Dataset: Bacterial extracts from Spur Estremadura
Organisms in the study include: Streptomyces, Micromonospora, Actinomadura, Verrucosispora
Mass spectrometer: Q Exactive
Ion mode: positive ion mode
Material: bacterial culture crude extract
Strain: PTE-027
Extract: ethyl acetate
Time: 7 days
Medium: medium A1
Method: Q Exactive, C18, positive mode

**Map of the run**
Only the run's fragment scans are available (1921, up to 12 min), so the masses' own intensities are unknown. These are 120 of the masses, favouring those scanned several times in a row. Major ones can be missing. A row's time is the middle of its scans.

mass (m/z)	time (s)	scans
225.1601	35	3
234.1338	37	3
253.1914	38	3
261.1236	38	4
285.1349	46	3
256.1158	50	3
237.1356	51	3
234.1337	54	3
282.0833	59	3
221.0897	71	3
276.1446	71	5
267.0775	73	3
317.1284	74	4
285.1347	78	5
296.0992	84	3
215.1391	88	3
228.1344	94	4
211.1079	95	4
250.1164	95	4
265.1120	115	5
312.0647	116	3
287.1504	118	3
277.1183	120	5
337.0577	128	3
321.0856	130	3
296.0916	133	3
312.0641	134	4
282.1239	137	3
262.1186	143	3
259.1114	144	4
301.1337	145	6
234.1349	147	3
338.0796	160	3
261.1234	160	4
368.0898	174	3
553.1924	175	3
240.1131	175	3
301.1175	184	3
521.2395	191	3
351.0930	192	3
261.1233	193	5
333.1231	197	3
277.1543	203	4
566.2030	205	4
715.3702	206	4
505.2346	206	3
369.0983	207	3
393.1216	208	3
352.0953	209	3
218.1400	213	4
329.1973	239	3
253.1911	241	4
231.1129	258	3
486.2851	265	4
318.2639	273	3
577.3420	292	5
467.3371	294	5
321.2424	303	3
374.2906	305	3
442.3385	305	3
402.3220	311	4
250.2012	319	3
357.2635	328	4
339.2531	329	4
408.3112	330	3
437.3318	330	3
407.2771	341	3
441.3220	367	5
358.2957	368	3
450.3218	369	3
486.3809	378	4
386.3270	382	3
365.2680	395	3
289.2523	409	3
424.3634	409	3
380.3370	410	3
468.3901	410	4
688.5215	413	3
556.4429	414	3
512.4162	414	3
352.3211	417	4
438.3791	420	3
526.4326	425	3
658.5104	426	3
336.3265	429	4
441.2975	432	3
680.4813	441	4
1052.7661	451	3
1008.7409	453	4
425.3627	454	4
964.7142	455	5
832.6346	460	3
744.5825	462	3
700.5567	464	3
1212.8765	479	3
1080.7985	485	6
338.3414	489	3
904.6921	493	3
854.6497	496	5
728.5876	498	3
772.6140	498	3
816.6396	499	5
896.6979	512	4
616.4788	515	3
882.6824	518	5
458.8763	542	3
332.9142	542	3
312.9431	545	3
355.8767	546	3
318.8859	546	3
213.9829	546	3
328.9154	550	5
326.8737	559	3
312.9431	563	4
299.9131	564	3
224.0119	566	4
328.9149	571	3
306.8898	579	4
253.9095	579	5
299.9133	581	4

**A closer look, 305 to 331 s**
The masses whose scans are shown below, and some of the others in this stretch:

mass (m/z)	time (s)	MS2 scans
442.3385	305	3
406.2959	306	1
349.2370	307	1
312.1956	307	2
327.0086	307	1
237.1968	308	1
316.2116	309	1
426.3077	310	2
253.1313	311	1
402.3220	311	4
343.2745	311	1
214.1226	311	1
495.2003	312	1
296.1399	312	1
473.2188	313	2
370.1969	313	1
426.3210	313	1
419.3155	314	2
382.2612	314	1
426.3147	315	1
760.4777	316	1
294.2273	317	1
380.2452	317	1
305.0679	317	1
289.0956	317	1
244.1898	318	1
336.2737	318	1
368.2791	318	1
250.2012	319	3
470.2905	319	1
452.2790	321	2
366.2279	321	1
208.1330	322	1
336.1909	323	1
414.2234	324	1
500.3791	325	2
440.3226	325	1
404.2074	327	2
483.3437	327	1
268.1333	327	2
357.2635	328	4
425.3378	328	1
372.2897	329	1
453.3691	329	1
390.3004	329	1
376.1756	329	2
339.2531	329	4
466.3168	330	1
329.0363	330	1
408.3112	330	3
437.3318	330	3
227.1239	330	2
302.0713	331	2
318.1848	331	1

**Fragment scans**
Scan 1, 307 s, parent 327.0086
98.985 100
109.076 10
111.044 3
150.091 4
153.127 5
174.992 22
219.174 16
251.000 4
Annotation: Ion formula probably C9H19Cl3O4P+.

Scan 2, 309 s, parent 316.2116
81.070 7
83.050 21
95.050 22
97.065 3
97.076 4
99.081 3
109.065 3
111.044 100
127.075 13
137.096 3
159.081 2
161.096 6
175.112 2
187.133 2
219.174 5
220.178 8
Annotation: Assigned product ions: 111.044 C6H7O2+, 95.050 C6H7O+, 83.050 C5H7O+. Ion formula probably C16H30NO5+. Estimated probability 0.82.

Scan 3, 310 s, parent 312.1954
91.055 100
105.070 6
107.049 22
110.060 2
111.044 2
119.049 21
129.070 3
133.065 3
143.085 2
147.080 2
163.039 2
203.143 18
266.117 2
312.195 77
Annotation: Assigned ions: 203.143 C14H19O+, 119.049 C8H7O+, 107.049 C7H7O+, 91.055 C7H7+. Ion formula probably C20H26NO2+. Estimated probability 0.50.

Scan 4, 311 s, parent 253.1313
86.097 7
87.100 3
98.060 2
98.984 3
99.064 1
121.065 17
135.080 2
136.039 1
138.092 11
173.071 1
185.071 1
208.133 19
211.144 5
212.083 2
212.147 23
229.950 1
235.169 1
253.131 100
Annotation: Low-mass fragments fit 138.092 C8H12NO+, 121.065 C8H9O+, 98.060 C5H8NO+, 86.097 C5H12N+. Often a marker: 86.097 (leucine or isoleucine immonium); isomers are possible. No formula scored well. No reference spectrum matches.

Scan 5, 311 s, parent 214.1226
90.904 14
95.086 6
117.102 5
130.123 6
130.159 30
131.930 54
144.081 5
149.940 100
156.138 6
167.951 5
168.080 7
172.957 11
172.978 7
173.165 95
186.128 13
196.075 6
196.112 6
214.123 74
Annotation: Losses from the precursor: CO to 186.128. Ion formula C14H16NO+; adduct and structure open. A better scan would help confirm this. Some main peaks are unassigned, so the spectrum may be mixed.

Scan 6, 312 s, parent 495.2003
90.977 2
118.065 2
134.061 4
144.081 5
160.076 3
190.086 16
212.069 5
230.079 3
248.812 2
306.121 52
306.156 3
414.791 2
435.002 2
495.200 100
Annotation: Peaks explained: 306.121 C16H17N3NaO2+, 212.069 C11H11NNaO2+, 190.086 C11H12NO2+, 144.081 C10H10N+. Ion formula probably C27H28N4NaO4+. Estimated probability 0.67.

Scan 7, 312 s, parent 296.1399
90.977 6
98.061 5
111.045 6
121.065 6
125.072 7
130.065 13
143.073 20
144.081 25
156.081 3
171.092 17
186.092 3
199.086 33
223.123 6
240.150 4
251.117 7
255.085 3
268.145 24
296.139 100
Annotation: Losses from the precursor: CO to 268.145. Fragment formulas: 268.145 C16H18N3O+, 251.117 C16H15N2O+, 199.086 C12H11N2O+, 171.092 C11H11N2+, 144.081 C10H10N+, 130.065 C9H8N+. C17H18N3O2+; most likely C17H17N3O2 as [M+H]+. No structure assigned. Estimated probability 0.78.
Possible structures for C17H17N3O2 [M+H]+ (probability): O=C1C2Cc3c([nH]c4ccccc34)CN2C(=O)C2CCCN12, p=0.21; C=CCN1CC(=O)N2Cc3[nH]c4ccccc4c3CC2C1=O, p=0.04; something else, p=0.75

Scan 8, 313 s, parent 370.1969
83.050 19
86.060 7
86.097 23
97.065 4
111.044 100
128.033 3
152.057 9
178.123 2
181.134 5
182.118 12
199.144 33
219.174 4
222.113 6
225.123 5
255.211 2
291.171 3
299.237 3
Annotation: Low-mass fragments fit 111.044 C6H7O2+, 86.097 C5H12N+, 86.060 C4H8NO+, 83.050 C5H7O+. Often a marker: 86.097 (leucine or isoleucine immonium); isomers are possible. Tentative formulas, best first: C17H28N3O6+ 0.44. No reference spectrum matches.

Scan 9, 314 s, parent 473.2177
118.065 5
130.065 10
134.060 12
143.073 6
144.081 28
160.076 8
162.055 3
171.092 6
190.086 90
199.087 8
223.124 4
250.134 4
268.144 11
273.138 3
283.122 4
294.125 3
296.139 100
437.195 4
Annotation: Fragment formulas: 296.139 C17H18N3O2+, 190.086 C11H12NO2+, 144.081 C10H10N+, 134.060 C8H8NO+. C27H29N4O4+; most likely C27H28N4O4 as [M+H]+. No structure assigned. Estimated probability 0.85.

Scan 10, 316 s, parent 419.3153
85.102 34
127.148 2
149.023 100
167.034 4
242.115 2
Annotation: Peaks explained: 149.023 C8H5O3+, 85.102 C6H13+. C26H43O4+; most likely C26H42O4 as [M+H]+. No structure assigned. Estimated probability 0.99. Likely class: Benzene and substituted derivatives.

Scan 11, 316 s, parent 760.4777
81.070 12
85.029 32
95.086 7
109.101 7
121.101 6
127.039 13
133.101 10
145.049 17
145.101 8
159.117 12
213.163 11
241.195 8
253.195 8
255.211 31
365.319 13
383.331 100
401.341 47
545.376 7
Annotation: Low-mass fragments fit 159.117 C12H15+, 133.101 C10H13+, 127.039 C6H7O3+, 85.029 C4H5O2+, 81.070 C6H9+. No formula scored well. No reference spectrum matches.

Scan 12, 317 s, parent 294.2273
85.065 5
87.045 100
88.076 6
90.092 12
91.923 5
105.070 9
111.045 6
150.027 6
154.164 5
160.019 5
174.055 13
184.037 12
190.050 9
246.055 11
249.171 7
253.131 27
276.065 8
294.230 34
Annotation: Low-mass fragments fit 90.092 C4H12NO+, 88.076 C4H10NO+, 87.045 C4H7O2+. Tentative formulas, best first: C14H32NO5+ 0.47. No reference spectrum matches.

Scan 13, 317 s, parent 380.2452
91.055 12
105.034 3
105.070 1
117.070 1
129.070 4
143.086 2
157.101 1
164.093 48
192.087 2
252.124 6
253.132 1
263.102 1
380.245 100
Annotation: Low-mass fragments fit 129.070 C10H9+, 91.055 C7H7+. Often a marker: 91.055 (benzyl or tropylium); isomers are possible. No formula scored well. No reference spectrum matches.

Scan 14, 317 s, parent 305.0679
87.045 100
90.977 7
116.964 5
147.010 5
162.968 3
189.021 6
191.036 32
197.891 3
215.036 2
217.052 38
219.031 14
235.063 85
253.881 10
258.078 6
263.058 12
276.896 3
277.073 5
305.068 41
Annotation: Probably not a sample metabolite as such: iron adduct ion, FeC11H21O6+. Estimated probability 0.60.

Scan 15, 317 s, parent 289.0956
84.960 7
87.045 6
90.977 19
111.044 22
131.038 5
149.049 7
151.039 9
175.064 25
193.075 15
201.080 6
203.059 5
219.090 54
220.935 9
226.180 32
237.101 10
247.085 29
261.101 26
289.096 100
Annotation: Probably not a sample metabolite as such: calcium adduct ion, CaC11H21O6+. Estimated probability 0.55.

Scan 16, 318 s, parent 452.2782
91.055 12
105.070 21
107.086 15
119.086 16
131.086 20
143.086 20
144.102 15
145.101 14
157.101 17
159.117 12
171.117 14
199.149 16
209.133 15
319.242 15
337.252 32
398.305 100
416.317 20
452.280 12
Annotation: C28H38NO4+; most likely C28H37NO4 as [M+H]+. No structure assigned. A better scan would help confirm this. Estimated probability 0.82.

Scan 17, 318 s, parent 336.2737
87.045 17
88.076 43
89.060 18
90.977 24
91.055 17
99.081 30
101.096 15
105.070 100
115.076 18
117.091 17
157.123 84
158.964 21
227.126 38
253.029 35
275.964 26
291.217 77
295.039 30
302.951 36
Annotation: Losses from the precursor: C2H7N to 291.217. Low-mass fragments fit 115.076 C6H11O2+, 105.070 C8H9+, 99.081 C6H11O+, 89.060 C4H9O2+, 88.076 C4H10NO+. Often a marker: 89.060 (polyethylene glycol unit); isomers are possible. Tentative formulas, best first: C17H38NO5+ 0.39. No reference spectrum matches.

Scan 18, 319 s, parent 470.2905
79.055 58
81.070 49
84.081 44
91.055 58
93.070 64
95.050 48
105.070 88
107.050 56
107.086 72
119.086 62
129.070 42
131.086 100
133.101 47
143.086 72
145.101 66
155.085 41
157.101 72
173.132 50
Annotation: Fragment formulas: 157.101 C12H13+, 131.086 C10H11+, 105.070 C8H9+. [M+H]+ of C28H39NO5; a weak lead is CC1=CC=CC=CC(O)CC(O)C(O)C(O)C(C)C=CC=CC=CC(=O)NC(C)CC=CC=C1 or something close to it. Estimated probability 0.50.

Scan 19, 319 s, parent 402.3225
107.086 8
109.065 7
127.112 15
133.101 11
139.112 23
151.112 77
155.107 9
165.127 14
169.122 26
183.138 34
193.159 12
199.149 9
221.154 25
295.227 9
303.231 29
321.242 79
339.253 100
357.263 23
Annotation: Fragment formulas: 339.253 C20H35O4+, 321.242 C20H33O3+, 183.138 C11H19O2+, 151.112 C10H15O+. Ion formula C22H44NO5+; adduct and structure open. Estimated probability 0.98.

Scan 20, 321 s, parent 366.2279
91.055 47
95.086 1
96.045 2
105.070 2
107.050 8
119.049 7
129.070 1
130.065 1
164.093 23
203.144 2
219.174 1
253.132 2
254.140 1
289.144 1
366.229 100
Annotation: Low-mass fragments fit 107.050 C7H7O+, 105.070 C8H9+, 91.055 C7H7+. Often a marker: 91.055 (benzyl or tropylium); isomers are possible. No formula scored well. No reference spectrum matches.

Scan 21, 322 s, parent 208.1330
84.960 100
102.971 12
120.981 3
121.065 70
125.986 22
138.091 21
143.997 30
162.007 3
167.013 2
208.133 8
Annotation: Fragment formulas: 138.091 C8H12NO+, 121.065 C8H9O+. Ion formula C12H18NO2+; adduct and structure open. Some main peaks are unassigned, so the spectrum may be mixed.

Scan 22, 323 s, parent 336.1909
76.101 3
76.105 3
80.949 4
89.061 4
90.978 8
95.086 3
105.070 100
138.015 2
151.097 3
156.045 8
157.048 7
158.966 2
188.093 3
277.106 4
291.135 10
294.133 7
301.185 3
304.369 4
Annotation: Ion formula probably C17H26N3O4+. The call may need more than this one scan. Estimated probability 0.69.

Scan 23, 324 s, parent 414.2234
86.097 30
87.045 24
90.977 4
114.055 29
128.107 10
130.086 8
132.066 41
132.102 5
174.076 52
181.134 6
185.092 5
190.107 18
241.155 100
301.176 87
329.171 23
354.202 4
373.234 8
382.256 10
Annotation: Ion formula probably C19H32N3O7+. Estimated probability 0.83.

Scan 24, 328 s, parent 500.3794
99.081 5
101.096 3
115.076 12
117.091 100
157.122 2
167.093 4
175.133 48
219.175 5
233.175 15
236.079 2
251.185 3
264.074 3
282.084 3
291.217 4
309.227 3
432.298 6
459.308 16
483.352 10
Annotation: Likely PPG (8), CC(O)COC(C)COC(C)COC(C)COC(C)COC(C)COC(C)COC(C)CO (C24H50O9, [M+NH4]+). Estimated probability 0.76. Likely class: Organooxygen compounds.
Possible structures for C24H50O9 [M+NH4]+ (probability): PPG (8), CC(O)COC(C)COC(C)COC(C)COC(C)COC(C)COC(C)COC(C)CO, p=0.76; OCCCOCCCOCCCOCCCOCCCOCCCOCCCOCCCO, p=0.05; CC(O)COC(C)COC(C)COC(C)COCC(C)OCC(C)OCC(C)OCC(C)O, p=0.04; something else, p=0.15

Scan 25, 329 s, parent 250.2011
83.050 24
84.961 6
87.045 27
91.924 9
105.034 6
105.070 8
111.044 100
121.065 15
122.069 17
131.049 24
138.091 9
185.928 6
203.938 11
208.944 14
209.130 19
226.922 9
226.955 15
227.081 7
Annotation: C12H28NO4+; most likely C12H24O4 as [M+NH4]+. No structure assigned. A better scan would help confirm this. Estimated probability 0.73.
Possible structures for C12H24O4 [M+NH4]+ (probability): 2-(2-hexoxyethoxy)ethyl acetate, CCCCCCOCCOCCOC(C)=O (in silico), p=0.11; something else, p=0.89

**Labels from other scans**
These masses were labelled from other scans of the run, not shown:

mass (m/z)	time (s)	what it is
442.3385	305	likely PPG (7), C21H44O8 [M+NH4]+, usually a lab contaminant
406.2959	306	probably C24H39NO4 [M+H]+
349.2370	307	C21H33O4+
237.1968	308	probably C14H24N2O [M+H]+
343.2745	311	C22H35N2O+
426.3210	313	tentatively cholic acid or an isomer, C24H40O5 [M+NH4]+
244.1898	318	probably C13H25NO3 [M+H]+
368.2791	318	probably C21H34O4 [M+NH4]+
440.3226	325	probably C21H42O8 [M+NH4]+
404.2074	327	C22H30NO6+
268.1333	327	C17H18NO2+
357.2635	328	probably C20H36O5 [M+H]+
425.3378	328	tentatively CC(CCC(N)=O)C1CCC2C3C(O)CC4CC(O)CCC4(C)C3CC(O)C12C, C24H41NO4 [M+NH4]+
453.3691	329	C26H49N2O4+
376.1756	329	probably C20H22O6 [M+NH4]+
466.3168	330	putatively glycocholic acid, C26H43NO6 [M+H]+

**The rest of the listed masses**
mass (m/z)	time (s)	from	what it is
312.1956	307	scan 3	tentatively C20H26NO2+
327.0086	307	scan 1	tentatively C9H19Cl3O4P+
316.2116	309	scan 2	tentatively C16H30NO5+
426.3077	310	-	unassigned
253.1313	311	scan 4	unassigned
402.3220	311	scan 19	C22H44NO5+
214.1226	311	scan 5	probably C14H16NO+ (the spectrum may be mixed)
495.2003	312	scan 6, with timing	probably [M+Na]+ of the molecule that gives 473.2188 (C27H28N4O4)
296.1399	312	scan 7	probably C17H17N3O2 [M+H]+
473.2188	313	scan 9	probably C27H28N4O4 [M+H]+
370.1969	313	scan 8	unassigned
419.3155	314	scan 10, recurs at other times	probably C26H42O4 [M+H]+ (perhaps background, or a peak's tail)
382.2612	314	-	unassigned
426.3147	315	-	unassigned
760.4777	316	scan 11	unassigned
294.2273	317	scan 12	unassigned
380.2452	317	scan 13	unassigned
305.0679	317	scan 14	probably an iron adduct ion
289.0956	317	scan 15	probably a calcium adduct ion
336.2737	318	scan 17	unassigned
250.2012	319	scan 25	probably C12H24O4 [M+NH4]+
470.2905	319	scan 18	tentatively CC1=CC=CC=CC(O)CC(O)C(O)C(O)C(C)C=CC=CC=CC(=O)NC(C)CC=CC=C1 or an isomer, C28H39NO5 [M+H]+
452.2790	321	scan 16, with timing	probably [M+H-H2O]+ of the molecule that gives 470.2905 (C28H39NO5)
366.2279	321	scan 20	unassigned
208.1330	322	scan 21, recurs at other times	probably C12H18NO2+ (the spectrum may be mixed) (perhaps background, or a peak's tail)
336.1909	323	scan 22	tentatively C17H26N3O4+
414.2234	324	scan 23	tentatively C19H32N3O7+
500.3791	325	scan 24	likely PPG (8), C24H50O9 [M+NH4]+, usually a lab contaminant
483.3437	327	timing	probably [M+NH4]+ of the molecule that gives 466.3168 (putatively glycocholic acid)
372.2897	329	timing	probably [M+H-2H2O]+ of the molecule that gives 425.3378 (C24H41NO4)
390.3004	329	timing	probably [M+H-H2O]+ of the molecule that gives 425.3378 (C24H41NO4)
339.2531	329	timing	probably [M+H-H2O]+ of the molecule that gives 357.2635 (C20H36O5)
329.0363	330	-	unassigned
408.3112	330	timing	probably [M+H]+ of the molecule that gives 425.3378 (C24H41NO4)
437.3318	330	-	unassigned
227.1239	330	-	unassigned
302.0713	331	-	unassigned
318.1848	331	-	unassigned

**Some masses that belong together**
- At 313 s, 2 masses probably come from one molecule, C27H28N4O4: 473.2188 [M+H]+ and 495.2003 [M+Na]+.
- At 319 s, 2 masses probably come from one molecule, tentatively CC1=CC=CC=CC(O)CC(O)C(O)C(O)C(C)C=CC=CC=CC(=O)NC(C)CC=CC=C1 or an isomer (C28H39NO5): 470.2905 [M+H]+ and 452.2790 [M+H-H2O]+.
- At 328 s, 2 masses probably come from one molecule, C20H36O5: 357.2635 [M+H]+ and 339.2531 [M+H-H2O]+.
- At 328 s, 4 masses probably come from one molecule, tentatively CC(CCC(N)=O)C1CCC2C3C(O)CC4CC(O)CCC4(C)C3CC(O)C12C (C24H41NO4): 425.3378 [M+NH4]+, 408.3112 [M+H]+, 390.3004 [M+H-H2O]+ and 372.2897 [M+H-2H2O]+.
- At 330 s, 2 masses probably come from one molecule, putatively glycocholic acid (C26H43NO6): 466.3168 [M+H]+ and 483.3437 [M+NH4]+.